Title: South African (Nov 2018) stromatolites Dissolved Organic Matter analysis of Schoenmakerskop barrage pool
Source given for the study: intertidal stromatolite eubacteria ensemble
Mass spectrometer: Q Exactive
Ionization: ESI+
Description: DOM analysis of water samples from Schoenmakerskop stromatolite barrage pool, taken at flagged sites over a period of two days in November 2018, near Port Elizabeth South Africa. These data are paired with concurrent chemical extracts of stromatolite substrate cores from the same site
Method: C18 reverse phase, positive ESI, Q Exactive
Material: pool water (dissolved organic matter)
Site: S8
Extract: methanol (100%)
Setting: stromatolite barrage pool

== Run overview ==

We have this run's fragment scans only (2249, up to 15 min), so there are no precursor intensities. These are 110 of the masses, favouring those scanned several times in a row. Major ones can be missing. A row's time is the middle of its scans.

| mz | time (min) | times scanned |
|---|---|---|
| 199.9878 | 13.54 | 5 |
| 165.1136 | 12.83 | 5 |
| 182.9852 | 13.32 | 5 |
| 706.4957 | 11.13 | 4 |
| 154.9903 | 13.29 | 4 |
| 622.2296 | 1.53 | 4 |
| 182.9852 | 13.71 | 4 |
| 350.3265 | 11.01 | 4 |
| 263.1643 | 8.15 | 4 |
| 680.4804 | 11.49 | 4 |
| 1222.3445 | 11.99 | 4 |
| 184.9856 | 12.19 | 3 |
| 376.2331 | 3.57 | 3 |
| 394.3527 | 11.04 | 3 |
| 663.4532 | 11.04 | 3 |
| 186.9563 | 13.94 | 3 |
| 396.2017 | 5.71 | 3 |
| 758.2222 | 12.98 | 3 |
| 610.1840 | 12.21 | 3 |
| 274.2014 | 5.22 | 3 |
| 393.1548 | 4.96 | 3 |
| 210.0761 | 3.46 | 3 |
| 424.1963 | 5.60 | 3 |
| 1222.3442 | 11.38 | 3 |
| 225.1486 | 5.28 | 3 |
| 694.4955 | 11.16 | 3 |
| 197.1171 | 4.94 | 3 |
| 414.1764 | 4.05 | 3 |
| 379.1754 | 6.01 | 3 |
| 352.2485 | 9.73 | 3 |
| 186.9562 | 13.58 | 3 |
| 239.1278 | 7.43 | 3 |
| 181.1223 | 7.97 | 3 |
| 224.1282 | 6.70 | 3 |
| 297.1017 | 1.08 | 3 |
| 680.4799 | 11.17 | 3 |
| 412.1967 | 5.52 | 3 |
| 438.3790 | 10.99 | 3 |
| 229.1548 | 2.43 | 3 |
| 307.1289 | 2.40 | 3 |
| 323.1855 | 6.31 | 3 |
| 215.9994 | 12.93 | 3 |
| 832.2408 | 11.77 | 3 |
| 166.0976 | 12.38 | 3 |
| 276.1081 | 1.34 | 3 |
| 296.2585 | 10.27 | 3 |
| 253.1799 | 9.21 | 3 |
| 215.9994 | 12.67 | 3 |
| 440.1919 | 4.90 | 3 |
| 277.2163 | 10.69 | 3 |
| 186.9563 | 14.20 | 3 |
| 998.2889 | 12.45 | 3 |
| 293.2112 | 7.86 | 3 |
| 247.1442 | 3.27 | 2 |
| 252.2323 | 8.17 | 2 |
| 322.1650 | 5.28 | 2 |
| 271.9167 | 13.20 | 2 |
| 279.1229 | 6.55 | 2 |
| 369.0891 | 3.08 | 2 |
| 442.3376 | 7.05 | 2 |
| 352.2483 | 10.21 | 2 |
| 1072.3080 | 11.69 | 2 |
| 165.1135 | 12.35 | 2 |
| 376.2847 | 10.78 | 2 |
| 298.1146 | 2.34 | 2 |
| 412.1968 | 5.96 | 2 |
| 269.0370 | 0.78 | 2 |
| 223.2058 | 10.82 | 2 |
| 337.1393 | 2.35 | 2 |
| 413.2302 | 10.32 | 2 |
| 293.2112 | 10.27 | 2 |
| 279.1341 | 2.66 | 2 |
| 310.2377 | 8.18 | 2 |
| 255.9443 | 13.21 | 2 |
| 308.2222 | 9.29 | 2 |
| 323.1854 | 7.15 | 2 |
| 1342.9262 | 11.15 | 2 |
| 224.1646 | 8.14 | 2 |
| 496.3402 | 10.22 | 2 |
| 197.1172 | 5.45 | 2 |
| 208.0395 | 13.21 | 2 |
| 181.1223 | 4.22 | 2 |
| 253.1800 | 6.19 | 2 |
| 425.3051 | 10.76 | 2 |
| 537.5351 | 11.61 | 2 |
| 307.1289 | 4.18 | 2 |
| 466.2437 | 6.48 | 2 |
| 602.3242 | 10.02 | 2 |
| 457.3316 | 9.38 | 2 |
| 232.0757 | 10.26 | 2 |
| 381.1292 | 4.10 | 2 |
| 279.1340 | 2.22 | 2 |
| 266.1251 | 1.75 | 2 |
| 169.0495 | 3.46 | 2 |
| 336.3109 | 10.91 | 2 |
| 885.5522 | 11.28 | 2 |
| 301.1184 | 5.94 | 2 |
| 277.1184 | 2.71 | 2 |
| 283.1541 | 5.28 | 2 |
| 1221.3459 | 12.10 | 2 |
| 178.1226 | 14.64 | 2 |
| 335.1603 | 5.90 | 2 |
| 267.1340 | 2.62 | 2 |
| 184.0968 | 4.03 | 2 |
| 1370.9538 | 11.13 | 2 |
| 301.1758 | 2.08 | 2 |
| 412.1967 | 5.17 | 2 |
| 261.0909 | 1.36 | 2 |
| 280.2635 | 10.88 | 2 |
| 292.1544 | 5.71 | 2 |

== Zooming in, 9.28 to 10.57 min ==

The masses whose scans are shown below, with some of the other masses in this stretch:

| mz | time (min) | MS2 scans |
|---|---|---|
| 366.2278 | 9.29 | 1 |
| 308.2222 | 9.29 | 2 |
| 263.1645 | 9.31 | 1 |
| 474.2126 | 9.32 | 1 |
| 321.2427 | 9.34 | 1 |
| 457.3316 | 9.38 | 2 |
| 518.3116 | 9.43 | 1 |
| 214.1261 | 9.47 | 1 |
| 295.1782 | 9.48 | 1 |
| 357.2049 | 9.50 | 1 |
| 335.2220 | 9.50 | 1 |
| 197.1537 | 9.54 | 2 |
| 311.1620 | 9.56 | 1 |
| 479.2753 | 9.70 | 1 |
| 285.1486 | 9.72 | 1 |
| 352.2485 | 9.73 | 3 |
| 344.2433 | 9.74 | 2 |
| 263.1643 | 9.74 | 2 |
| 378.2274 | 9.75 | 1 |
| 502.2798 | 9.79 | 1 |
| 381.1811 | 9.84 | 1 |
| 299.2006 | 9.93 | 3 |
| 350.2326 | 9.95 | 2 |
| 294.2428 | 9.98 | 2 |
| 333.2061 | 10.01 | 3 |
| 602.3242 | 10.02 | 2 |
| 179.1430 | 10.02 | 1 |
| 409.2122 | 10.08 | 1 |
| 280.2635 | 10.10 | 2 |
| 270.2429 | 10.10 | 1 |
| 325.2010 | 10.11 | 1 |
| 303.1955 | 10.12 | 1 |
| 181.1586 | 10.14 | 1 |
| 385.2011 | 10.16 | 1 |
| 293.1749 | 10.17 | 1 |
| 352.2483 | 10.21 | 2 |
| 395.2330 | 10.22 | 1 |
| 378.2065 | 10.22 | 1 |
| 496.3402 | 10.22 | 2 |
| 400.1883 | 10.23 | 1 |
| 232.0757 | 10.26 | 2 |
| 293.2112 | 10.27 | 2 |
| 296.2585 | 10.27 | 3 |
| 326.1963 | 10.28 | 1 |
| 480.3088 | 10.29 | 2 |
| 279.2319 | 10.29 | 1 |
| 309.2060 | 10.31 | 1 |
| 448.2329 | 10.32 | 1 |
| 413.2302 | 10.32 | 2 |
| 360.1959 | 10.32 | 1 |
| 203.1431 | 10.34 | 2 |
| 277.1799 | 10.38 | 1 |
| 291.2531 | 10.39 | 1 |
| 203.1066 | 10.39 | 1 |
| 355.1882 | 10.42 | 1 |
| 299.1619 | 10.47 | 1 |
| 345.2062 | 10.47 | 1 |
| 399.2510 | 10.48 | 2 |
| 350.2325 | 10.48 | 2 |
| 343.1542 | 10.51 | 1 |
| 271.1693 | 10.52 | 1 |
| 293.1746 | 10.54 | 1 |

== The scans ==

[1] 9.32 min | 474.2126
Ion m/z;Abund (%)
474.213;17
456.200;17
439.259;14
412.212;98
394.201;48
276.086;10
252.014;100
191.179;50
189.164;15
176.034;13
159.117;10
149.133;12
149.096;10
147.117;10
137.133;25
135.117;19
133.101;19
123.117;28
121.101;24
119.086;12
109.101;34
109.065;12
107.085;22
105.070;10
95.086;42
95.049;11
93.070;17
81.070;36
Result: Composition C25H32NO8+; not identified further. Class: Naphthopyrans.
Peak assignments:
  474.213: C25H32NO8+ precursor
  412.212: C24H30NO5+ loss of CH2O3
  394.201: C24H28NO4+ loss of CH4O4
  276.086: C14H14NO5+
  252.014: C10H6NO7+
  191.179: C14H23+
  189.164: C14H21+
  176.034: C9H6NO3+
  159.117: C12H15+
  149.133: C11H17+
  149.096: C10H13O+
  147.117: C11H15+
  137.133: C10H17+
  135.117: C10H15+
  123.117: C9H15+
  119.086: C9H11+
  109.101: C8H13+
  109.065: C7H9O+
  107.085: C8H11+
  105.070: C8H9+
  95.086: C7H11+
  95.049: C6H7O+
  93.070: C7H9+
  81.070: C6H9+

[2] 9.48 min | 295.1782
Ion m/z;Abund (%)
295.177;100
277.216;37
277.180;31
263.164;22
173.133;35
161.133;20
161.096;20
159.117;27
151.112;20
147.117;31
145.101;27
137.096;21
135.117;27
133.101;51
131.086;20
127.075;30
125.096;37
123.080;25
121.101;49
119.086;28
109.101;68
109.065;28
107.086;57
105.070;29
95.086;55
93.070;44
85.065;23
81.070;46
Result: C17H24N2NaO+; most likely C17H24N2O as [M+Na]+. No structure assigned. Another ion of the same compound would help confirm this.
Peak assignments:
  295.177: C17H24N2NaO+ precursor
  173.133: C13H17+
  161.133: C12H17+
  161.096: C11H13O+
  159.117: C12H15+
  151.112: C10H15O+
  147.117: C11H15+
  145.101: C11H13+
  137.096: C9H13O+
  135.117: C10H15+
  131.086: C10H11+
  125.096: C8H13O+
  119.086: C9H11+
  109.101: C8H13+
  109.065: C7H9O+
  107.086: C8H11+
  105.070: C8H9+
  95.086: C7H11+
  93.070: C7H9+
  85.065: C5H9O+
  81.070: C6H9+

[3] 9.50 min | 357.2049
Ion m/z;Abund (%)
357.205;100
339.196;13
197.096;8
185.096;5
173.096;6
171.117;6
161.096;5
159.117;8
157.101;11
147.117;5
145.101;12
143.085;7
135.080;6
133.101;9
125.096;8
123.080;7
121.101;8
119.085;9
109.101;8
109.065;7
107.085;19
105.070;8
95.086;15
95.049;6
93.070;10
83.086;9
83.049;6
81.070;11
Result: Composition C20H30NaO4+; not identified further. Another ion of the same compound would help confirm this.
Peak assignments:
  357.205: C20H30NaO4+ precursor
  185.096: C13H13O+
  173.096: C12H13O+
  171.117: C13H15+
  161.096: C11H13O+
  159.117: C12H15+
  157.101: C12H13+
  147.117: C11H15+
  145.101: C11H13+
  143.085: C11H11+
  125.096: C8H13O+
  119.085: C9H11+
  109.101: C8H13+
  109.065: C7H9O+
  107.085: C8H11+
  105.070: C8H9+
  95.086: C7H11+
  95.049: C6H7O+
  93.070: C7H9+
  83.086: C6H11+
  83.049: C5H7O+
  81.070: C6H9+

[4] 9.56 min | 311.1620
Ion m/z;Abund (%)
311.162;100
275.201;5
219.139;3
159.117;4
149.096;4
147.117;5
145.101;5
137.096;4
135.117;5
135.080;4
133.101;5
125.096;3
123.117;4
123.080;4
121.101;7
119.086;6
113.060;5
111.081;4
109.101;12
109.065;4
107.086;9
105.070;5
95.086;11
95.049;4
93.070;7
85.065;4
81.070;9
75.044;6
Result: Candidate ion formulas, none certain: C13H28O6P+, score 0.76; C18H24NaO3+, score 0.13. Top candidate: [M+H]+ of C13H27O6P. If C13H28O6P+: assigned product ions: 159.117 C12H15+, 149.096 C10H13O+, 147.117 C11H15+, 145.101 C11H13+, 137.096 C9H13O+, 135.117 C10H15+, 125.096 C8H13O+, 123.117 C9H15+, 119.086 C9H11+, 113.060 C6H9O2+, 111.081 C7H11O+, 109.101 C8H13+, 109.065 C7H9O+, 107.086 C8H11+, 105.070 C8H9+, 95.086 C7H11+, 95.049 C6H7O+, 93.070 C7H9+, 85.065 C5H9O+, 81.070 C6H9+, 75.044 C3H7O2+. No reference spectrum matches.

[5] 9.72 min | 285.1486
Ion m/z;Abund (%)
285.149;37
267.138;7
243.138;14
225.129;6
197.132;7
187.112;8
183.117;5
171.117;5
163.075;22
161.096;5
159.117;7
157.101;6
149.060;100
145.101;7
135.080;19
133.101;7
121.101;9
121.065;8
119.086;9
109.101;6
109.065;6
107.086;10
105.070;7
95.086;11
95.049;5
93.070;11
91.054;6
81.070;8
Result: Composition C18H21O3+; not identified further. Possibly formed in the source.
Peak assignments:
  285.149: C18H21O3+ precursor
  267.138: C18H19O2+ loss of H2O
  243.138: C16H19O2+ loss of C2H2O
  197.132: C15H17+ loss of C3H4O3
  187.112: C13H15O+ loss of C5H6O2
  183.117: C14H15+
  171.117: C13H15+
  163.075: C10H11O2+
  161.096: C11H13O+
  159.117: C12H15+
  157.101: C12H13+
  149.060: C9H9O2+
  145.101: C11H13+
  121.065: C8H9O+
  119.086: C9H11+
  109.101: C8H13+
  109.065: C7H9O+
  107.086: C8H11+
  105.070: C8H9+
  95.086: C7H11+
  95.049: C6H7O+
  93.070: C7H9+
  91.054: C7H7+
  81.070: C6H9+

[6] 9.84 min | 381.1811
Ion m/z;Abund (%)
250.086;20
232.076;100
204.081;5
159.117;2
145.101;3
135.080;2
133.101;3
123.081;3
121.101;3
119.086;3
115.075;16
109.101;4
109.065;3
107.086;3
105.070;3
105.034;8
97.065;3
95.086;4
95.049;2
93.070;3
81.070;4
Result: C22H25N2O4+; most likely C22H21NO4 as [M+NH4]+. No structure assigned. Class: Benzene and substituted derivatives.
Candidates for C22H21NO4 [M+NH4]+, with the chance of each:
  CCC(COC(=O)C(C#N)=C(c1ccccc1)c1ccccc1)CC(=O)O (0.35)
  N#CC(C(=O)OCCCCCC(=O)O)=C(c1ccccc1)c1ccccc1 (in silico) (0.13)
  none of these (0.52)
Peak assignments:
  250.086: C16H12NO2+
  232.076: C16H10NO+
  204.081: C15H10N+
  115.075: C6H11O2+
  105.034: C7H5O+

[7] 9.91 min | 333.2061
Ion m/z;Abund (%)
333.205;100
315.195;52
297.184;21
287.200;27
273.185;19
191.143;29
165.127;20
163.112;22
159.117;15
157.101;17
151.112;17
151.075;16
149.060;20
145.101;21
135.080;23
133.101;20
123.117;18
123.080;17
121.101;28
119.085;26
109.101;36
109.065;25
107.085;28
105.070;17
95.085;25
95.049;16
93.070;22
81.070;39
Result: Composition C20H29O4+; not identified further.
Peak assignments:
  333.205: C20H29O4+ precursor
  315.195: C20H27O3+ loss of H2O
  297.184: C20H25O2+ loss of 2 H2O
  287.200: C19H27O2+ loss of CH2O2
  273.185: C18H25O2+ loss of C2H4O2
  191.143: C13H19O+
  165.127: C11H17O+
  163.112: C11H15O+
  159.117: C12H15+
  157.101: C12H13+
  151.112: C10H15O+
  151.075: C9H11O2+
  149.060: C9H9O2+
  145.101: C11H13+
  123.117: C9H15+
  119.085: C9H11+
  109.101: C8H13+
  109.065: C7H9O+
  107.085: C8H11+
  105.070: C8H9+
  95.085: C7H11+
  95.049: C6H7O+
  93.070: C7H9+
  81.070: C6H9+

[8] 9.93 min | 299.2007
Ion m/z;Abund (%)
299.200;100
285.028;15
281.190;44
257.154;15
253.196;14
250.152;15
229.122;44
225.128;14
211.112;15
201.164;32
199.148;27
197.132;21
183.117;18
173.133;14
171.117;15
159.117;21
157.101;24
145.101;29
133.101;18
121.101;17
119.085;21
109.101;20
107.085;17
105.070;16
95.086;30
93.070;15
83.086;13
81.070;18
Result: Composition C20H27O2+; not identified further.
Candidates for C20H28O3 [M+H-H2O]+, with the chance of each:
  CC(C=CC=C(C)C1C=C2C(C)(C)CCCC2(C)O1)=CC(=O)O (0.07)
  hydroxyretinoate, CC(C=CC1=C(C)C(O)CCC1(C)C)=CC=CC(C)=CC(=O)O (0.06)
  none of these (0.87)
Peak assignments:
  299.200: C20H27O2+ precursor
  281.190: C20H25O+ loss of H2O
  257.154: C17H21O2+ loss of C3H6
  253.196: C19H25+ loss of CH2O2
  229.122: C15H17O2+ loss of C5H10
  225.128: C16H17O+ loss of C4H10O
  211.112: C15H15O+ loss of C5H12O
  201.164: C15H21+ loss of C5H6O2
  199.148: C15H19+
  197.132: C15H17+
  183.117: C14H15+
  173.133: C13H17+
  171.117: C13H15+
  159.117: C12H15+
  157.101: C12H13+
  145.101: C11H13+
  119.085: C9H11+
  109.101: C8H13+
  107.085: C8H11+
  105.070: C8H9+
  95.086: C7H11+
  93.070: C7H9+
  83.086: C6H11+
  81.070: C6H9+

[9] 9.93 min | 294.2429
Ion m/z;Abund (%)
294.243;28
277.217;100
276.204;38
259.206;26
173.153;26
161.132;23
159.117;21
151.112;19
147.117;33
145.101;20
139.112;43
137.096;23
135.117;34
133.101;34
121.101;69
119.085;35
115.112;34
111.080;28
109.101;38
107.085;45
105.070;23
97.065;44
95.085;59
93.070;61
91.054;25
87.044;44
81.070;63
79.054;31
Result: Composition C18H32NO2+; not identified further.
Peak assignments:
  294.243: C18H32NO2+ precursor
  277.217: C18H29O2+ loss of NH3
  259.206: C18H27O+ loss of H2O + NH3
  173.153: C10H21O2+
  161.132: C12H17+
  159.117: C12H15+
  151.112: C10H15O+
  147.117: C11H15+
  145.101: C11H13+
  139.112: C9H15O+
  137.096: C9H13O+
  135.117: C10H15+
  119.085: C9H11+
  115.112: C7H15O+
  111.080: C7H11O+
  109.101: C8H13+
  107.085: C8H11+
  105.070: C8H9+
  97.065: C6H9O+
  95.085: C7H11+
  93.070: C7H9+
  91.054: C7H7+
  87.044: C4H7O2+
  81.070: C6H9+
  79.054: C6H7+

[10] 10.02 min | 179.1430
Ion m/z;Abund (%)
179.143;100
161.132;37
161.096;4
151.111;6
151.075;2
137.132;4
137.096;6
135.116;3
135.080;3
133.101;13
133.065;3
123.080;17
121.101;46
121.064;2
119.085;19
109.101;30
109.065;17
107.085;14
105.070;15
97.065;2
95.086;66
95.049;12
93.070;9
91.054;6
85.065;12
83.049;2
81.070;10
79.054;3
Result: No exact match. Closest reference: 10-Hydroxydecanoic acid, O=C(O)CCCCCCCCCO ([M+H-2H2O]+ 153.1274), shifted by +26.0157 (+C2H2). Ion formula C12H19O+. Probably C2H2 more (two carbons and a double bond); the site is not known. Treat the relationship as a lead only.
Peak assignments:
  179.143: C12H19O+ precursor
  161.132: C12H17+ loss of H2O
  151.111: C10H15O+ loss of C2H4
  137.132: C10H17+ loss of C2H2O
  137.096: C9H13O+ loss of C3H6
  135.116: C10H15+ loss of C2H4O
  121.064: C8H9O+ loss of C4H10
  119.085: C9H11+ loss of C3H8O
  109.101: C8H13+ loss of C4H6O
  109.065: C7H9O+ loss of C5H10
  107.085: C8H11+ loss of C4H8O
  105.070: C8H9+ loss of C4H10O
  97.065: C6H9O+ loss of C6H10
  95.086: C7H11+ loss of C5H8O
  95.049: C6H7O+ loss of C6H12
  93.070: C7H9+ loss of C5H10O
  91.054: C7H7+ loss of C5H12O
  85.065: C5H9O+ loss of C7H10
  83.049: C5H7O+ loss of C7H12
  81.070: C6H9+ loss of C6H10O
  79.054: C6H7+

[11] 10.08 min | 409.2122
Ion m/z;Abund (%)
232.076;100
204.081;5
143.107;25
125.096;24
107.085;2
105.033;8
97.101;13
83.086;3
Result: C24H29N2O4+; most likely C24H25NO4 as [M+NH4]+. No structure assigned.
Peak assignments:
  232.076: C16H10NO+
  204.081: C15H10N+
  143.107: C8H15O2+
  125.096: C8H13O+
  105.033: C7H5O+
  97.101: C7H13+

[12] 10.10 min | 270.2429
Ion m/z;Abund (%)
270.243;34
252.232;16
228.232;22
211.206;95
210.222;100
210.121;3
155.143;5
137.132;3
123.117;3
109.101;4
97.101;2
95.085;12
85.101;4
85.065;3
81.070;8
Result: C16H32NO2+; most likely C16H31NO2 as [M+H]+. No structure assigned.
Candidates for C16H31NO2 [M+H]+, with the chance of each:
  N-(5-oxotetradecyl)acetamide, CCCCCCCCCC(=O)CCCCNC(C)=O (0.10)
  N-(4-oxotetradecyl)acetamide, CCCCCCCCCCC(=O)CCCNC(C)=O (0.05)
  none of these (0.85)
Peak assignments:
  270.243: C16H32NO2+ precursor
  252.232: C16H30NO+ loss of H2O
  228.232: C14H30NO+ loss of C2H2O
  211.206: C14H27O+ loss of C2H5NO
  210.222: C14H28N+ loss of C2H4O2
  155.143: C10H19O+
  109.101: C8H13+
  95.085: C7H11+
  81.070: C6H9+

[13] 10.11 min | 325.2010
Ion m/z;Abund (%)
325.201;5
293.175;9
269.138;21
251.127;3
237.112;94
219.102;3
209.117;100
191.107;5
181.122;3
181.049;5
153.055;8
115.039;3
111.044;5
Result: Tentative composition C18H29O5+.
Peak assignments:
  325.201: C18H29O5+ precursor
  293.175: C17H25O4+ loss of CH4O
  269.138: C14H21O5+ loss of C4H8
  237.112: C13H17O4+ loss of C5H12O
  209.117: C12H17O3+
  191.107: C12H15O2+
  181.049: C9H9O4+
  153.055: C8H9O3+
  111.044: C6H7O2+

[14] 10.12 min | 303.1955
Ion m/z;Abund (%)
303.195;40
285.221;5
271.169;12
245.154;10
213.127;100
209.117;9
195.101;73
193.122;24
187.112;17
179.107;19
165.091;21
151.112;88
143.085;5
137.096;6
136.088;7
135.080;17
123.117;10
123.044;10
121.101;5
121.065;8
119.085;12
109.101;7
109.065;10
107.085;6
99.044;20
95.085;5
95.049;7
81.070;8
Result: Composition C19H27O3+; not identified further.
Peak assignments:
  303.195: C19H27O3+ precursor
  271.169: C18H23O2+ loss of CH4O
  245.154: C16H21O2+ loss of C3H6O
  213.127: C15H17O+ loss of C4H10O2
  209.117: C12H17O3+ loss of C7H10
  195.101: C11H15O3+
  193.122: C12H17O2+
  187.112: C13H15O+
  179.107: C11H15O2+
  165.091: C10H13O2+
  151.112: C10H15O+
  143.085: C11H11+
  137.096: C9H13O+
  123.117: C9H15+
  123.044: C7H7O2+
  121.065: C8H9O+
  119.085: C9H11+
  109.101: C8H13+
  109.065: C7H9O+
  107.085: C8H11+
  99.044: C5H7O2+
  95.085: C7H11+
  95.049: C6H7O+
  81.070: C6H9+

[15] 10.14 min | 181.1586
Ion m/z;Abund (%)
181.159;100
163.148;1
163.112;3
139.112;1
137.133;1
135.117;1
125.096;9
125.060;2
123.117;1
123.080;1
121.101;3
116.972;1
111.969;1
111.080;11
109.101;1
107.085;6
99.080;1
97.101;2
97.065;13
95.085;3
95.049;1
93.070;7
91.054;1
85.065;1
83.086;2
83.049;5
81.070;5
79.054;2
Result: Composition C12H21O+; not identified further.
Peak assignments:
  181.159: C12H21O+ precursor
  163.148: C12H19+ loss of H2O
  139.112: C9H15O+ loss of C3H6
  137.133: C10H17+ loss of C2H4O
  135.117: C10H15+ loss of C2H6O
  125.096: C8H13O+ loss of C4H8
  123.117: C9H15+ loss of C3H6O
  111.080: C7H11O+ loss of C5H10
  109.101: C8H13+ loss of C4H8O
  107.085: C8H11+ loss of C4H10O
  99.080: C6H11O+ loss of C6H10
  97.101: C7H13+ loss of C5H8O
  97.065: C6H9O+ loss of C6H12
  95.085: C7H11+ loss of C5H10O
  95.049: C6H7O+ loss of C6H14
  93.070: C7H9+ loss of C5H12O
  91.054: C7H7+
  85.065: C5H9O+ loss of C7H12
  83.086: C6H11+ loss of C6H10O
  83.049: C5H7O+ loss of C7H14
  81.070: C6H9+
  79.054: C6H7+

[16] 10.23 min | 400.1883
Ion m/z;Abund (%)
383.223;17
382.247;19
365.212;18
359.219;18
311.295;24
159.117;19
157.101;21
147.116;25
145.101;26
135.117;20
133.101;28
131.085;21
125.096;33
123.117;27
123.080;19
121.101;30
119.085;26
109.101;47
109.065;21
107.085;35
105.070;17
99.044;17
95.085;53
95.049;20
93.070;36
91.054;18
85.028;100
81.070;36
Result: Likely 5-Hydroxy-Octocrylen, CCC(CCC(C)O)COC(=O)C(C#N)=C(c1ccccc1)c1ccccc1 or a close isomer (C24H27NO3, [M+Na]+). Class: Benzene and substituted derivatives. Another ion of the same compound would help confirm this.
Peak assignments:
  159.117: C12H15+
  157.101: C12H13+
  147.116: C11H15+
  145.101: C11H13+
  135.117: C10H15+
  131.085: C10H11+
  125.096: C8H13O+
  123.117: C9H15+
  119.085: C9H11+
  109.101: C8H13+
  109.065: C7H9O+
  107.085: C8H11+
  105.070: C8H9+
  99.044: C5H7O2+
  95.085: C7H11+
  95.049: C6H7O+
  93.070: C7H9+
  91.054: C7H7+
  85.028: C4H5O2+
  81.070: C6H9+

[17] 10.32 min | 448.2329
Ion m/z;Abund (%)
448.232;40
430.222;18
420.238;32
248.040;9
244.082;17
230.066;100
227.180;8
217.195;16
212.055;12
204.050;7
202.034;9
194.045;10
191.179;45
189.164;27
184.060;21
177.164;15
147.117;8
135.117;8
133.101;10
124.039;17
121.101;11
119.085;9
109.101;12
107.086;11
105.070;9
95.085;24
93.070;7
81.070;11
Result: C24H34NO7+; most likely C24H33NO7 as [M+H]+. No structure assigned.
Peak assignments:
  448.232: C24H34NO7+ precursor
  430.222: C24H32NO6+ loss of H2O
  420.238: C23H34NO6+ loss of CO
  244.082: C10H14NO6+
  230.066: C9H12NO6+
  227.180: C17H23+
  217.195: C16H25+
  212.055: C9H10NO5+
  204.050: C7H10NO6+
  202.034: C7H8NO6+
  194.045: C9H8NO4+
  191.179: C14H23+
  189.164: C14H21+
  184.060: C8H10NO4+
  177.164: C13H21+
  147.117: C11H15+
  135.117: C10H15+
  124.039: C6H6NO2+
  119.085: C9H11+
  109.101: C8H13+
  107.086: C8H11+
  105.070: C8H9+
  95.085: C7H11+
  93.070: C7H9+
  81.070: C6H9+

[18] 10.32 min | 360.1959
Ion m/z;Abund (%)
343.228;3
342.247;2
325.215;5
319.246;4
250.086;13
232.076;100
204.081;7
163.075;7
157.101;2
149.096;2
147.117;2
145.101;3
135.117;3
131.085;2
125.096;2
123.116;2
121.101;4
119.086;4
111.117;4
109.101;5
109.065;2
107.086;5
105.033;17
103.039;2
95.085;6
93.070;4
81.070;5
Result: C24H26NO2+; most likely C24H25NO2 as [M+H]+. No structure assigned. Class: Benzene and substituted derivatives.
Peak assignments:
  250.086: C16H12NO2+
  232.076: C16H10NO+
  204.081: C15H10N+
  163.075: C10H11O2+
  111.117: C8H15+
  109.101: C8H13+
  107.086: C8H11+
  105.033: C7H5O+
  95.085: C7H11+
  81.070: C6H9+

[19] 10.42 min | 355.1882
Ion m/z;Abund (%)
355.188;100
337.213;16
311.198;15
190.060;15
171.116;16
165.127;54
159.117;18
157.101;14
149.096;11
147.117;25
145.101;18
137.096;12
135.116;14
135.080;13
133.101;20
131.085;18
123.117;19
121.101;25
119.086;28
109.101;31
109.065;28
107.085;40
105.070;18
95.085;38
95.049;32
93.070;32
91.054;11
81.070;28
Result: C20H28NaO4+; most likely C20H28O4 as [M+Na]+. No structure assigned.
Peak assignments:
  355.188: C20H28NaO4+ precursor
  311.198: C19H28NaO2+ loss of CO2
  190.060: C9H11NaO3+•
  171.116: C13H15+
  165.127: C11H17O+
  159.117: C12H15+
  157.101: C12H13+
  149.096: C10H13O+
  147.117: C11H15+
  145.101: C11H13+
  137.096: C9H13O+
  135.116: C10H15+
  131.085: C10H11+
  123.117: C9H15+
  119.086: C9H11+
  109.101: C8H13+
  109.065: C7H9O+
  107.085: C8H11+
  105.070: C8H9+
  95.085: C7H11+
  95.049: C6H7O+
  93.070: C7H9+
  91.054: C7H7+
  81.070: C6H9+

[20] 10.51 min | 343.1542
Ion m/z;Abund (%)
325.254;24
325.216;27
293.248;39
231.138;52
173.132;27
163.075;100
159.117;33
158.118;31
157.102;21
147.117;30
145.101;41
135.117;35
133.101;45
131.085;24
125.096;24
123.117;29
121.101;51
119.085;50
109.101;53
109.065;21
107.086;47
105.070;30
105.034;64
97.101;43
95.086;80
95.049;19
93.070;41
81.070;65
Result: Composition C20H23O5+; not identified further.
Peak assignments:
  231.138: C15H19O2+
  173.132: C13H17+
  163.075: C10H11O2+
  159.117: C12H15+
  157.102: C12H13+
  147.117: C11H15+
  145.101: C11H13+
  135.117: C10H15+
  131.085: C10H11+
  125.096: C8H13O+
  123.117: C9H15+
  119.085: C9H11+
  109.101: C8H13+
  109.065: C7H9O+
  107.086: C8H11+
  105.070: C8H9+
  105.034: C7H5O+
  97.101: C7H13+
  95.086: C7H11+
  95.049: C6H7O+
  93.070: C7H9+
  81.070: C6H9+

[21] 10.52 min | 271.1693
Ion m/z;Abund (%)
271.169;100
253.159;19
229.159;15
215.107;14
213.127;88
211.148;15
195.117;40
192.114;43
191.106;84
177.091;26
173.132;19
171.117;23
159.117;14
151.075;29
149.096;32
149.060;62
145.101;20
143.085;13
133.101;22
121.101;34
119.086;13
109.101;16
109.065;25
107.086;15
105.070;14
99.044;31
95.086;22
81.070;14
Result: Composition C18H23O2+; not identified further.
Peak assignments:
  271.169: C18H23O2+ precursor
  253.159: C18H21O+ loss of H2O
  229.159: C16H21O+ loss of C2H2O
  215.107: C14H15O2+ loss of C4H8
  213.127: C15H17O+ loss of C3H6O
  211.148: C16H19+ loss of C2H4O2
  195.117: C15H15+ loss of C3H8O2
  192.114: C12H16O2+•
  191.106: C12H15O2+ loss of C6H8
  177.091: C11H13O2+ loss of C7H10
  173.132: C13H17+ loss of C5H6O2
  171.117: C13H15+
  159.117: C12H15+
  151.075: C9H11O2+
  149.096: C10H13O+
  149.060: C9H9O2+
  145.101: C11H13+
  143.085: C11H11+
  119.086: C9H11+
  109.101: C8H13+
  109.065: C7H9O+
  107.086: C8H11+
  105.070: C8H9+
  99.044: C5H7O2+
  95.086: C7H11+
  81.070: C6H9+

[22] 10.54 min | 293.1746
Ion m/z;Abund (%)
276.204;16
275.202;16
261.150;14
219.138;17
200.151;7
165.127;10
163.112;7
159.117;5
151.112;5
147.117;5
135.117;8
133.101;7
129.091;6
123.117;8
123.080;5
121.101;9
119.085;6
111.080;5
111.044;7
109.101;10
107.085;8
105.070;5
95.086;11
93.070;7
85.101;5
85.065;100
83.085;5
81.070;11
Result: Composition C17H25O4+; not identified further.
Peak assignments:
  219.138: C14H19O2+ loss of C3H6O2
  165.127: C11H17O+
  163.112: C11H15O+
  159.117: C12H15+
  151.112: C10H15O+
  147.117: C11H15+
  135.117: C10H15+
  129.091: C7H13O2+
  123.117: C9H15+
  119.085: C9H11+
  111.080: C7H11O+
  111.044: C6H7O2+
  109.101: C8H13+
  107.085: C8H11+
  105.070: C8H9+
  95.086: C7H11+
  93.070: C7H9+
  85.101: C6H13+
  85.065: C5H9O+
  83.085: C6H11+
  81.070: C6H9+

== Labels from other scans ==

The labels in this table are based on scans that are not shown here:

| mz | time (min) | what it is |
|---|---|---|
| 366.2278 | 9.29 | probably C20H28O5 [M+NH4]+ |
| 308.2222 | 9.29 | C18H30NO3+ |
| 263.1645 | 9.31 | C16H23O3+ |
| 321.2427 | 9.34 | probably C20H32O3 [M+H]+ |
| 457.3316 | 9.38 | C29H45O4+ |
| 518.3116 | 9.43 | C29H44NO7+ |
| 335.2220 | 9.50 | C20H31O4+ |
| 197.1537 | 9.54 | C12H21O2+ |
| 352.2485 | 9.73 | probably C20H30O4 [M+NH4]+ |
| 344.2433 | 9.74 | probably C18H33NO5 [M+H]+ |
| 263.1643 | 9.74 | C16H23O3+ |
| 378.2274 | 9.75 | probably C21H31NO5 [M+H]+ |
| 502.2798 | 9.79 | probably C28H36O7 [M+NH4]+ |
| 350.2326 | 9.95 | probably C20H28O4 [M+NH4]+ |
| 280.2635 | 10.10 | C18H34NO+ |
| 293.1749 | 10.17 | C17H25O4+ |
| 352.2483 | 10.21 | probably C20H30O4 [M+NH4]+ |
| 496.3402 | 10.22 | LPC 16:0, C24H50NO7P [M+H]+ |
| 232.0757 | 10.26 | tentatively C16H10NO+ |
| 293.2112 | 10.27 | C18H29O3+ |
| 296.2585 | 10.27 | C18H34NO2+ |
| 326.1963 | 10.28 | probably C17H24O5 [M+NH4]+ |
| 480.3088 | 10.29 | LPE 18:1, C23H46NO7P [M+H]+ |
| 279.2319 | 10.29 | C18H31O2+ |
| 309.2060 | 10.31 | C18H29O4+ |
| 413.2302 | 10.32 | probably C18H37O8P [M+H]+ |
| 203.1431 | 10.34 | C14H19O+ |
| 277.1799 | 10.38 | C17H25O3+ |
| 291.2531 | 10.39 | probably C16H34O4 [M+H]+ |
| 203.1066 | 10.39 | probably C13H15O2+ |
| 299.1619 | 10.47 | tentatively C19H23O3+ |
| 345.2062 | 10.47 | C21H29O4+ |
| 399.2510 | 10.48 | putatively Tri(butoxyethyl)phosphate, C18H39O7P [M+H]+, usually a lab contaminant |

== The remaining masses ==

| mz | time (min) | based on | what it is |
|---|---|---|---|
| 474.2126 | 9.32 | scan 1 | C25H32NO8+ |
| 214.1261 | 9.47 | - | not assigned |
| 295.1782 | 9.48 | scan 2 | probably C17H24N2O [M+Na]+ |
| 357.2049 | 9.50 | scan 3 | probably C20H30NaO4+ |
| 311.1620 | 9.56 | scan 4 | not assigned |
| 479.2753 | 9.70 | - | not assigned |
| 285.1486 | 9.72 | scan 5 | C18H21O3+ |
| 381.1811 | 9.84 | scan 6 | probably C22H21NO4 [M+NH4]+ |
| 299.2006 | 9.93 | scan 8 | C20H27O2+ |
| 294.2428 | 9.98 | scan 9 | C18H32NO2+ |
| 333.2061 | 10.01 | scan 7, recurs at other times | C20H29O4+ (perhaps background, or a peak's tail) |
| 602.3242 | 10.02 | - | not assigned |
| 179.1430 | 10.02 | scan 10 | C12H19O+ |
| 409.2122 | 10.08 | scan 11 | probably C24H25NO4 [M+NH4]+ |
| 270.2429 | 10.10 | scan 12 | probably C16H31NO2 [M+H]+ |
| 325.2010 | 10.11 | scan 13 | tentatively C18H29O5+ |
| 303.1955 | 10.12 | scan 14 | C19H27O3+ |
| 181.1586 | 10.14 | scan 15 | C12H21O+ |
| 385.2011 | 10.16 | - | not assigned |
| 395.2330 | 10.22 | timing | probably [M+NH4]+ of the molecule that gives 400.1883 (likely 5-Hydroxy-Octocrylen or an isomer), usually a lab contaminant |
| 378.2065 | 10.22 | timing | probably [M+H]+ of the molecule that gives 400.1883 (likely 5-Hydroxy-Octocrylen or an isomer), usually a lab contaminant |
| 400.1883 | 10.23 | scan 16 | likely 5-Hydroxy-Octocrylen or an isomer, C24H27NO3 [M+Na]+, usually a lab contaminant |
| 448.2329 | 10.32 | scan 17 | probably C24H33NO7 [M+H]+ |
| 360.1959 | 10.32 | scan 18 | probably C24H25NO2 [M+H]+ |
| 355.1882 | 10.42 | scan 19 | probably C20H28O4 [M+Na]+ |
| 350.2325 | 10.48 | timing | probably [M+NH4]+ of the molecule that gives 355.1882 (C20H28O4) |
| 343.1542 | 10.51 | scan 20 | C20H23O5+ |
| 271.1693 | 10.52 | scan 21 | C18H23O2+ |
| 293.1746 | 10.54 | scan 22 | C17H25O4+ |

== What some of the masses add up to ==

- At 10.23 min, 3 masses probably come from one molecule, likely 5-Hydroxy-Octocrylen or an isomer (C24H27NO3), usually a lab contaminant: 400.1883 [M+Na]+, 378.2065 [M+H]+ and 395.2330 [M+NH4]+.
- At 10.42 min, 2 masses probably come from one molecule, C20H28O4: 355.1882 [M+Na]+ and 350.2325 [M+NH4]+.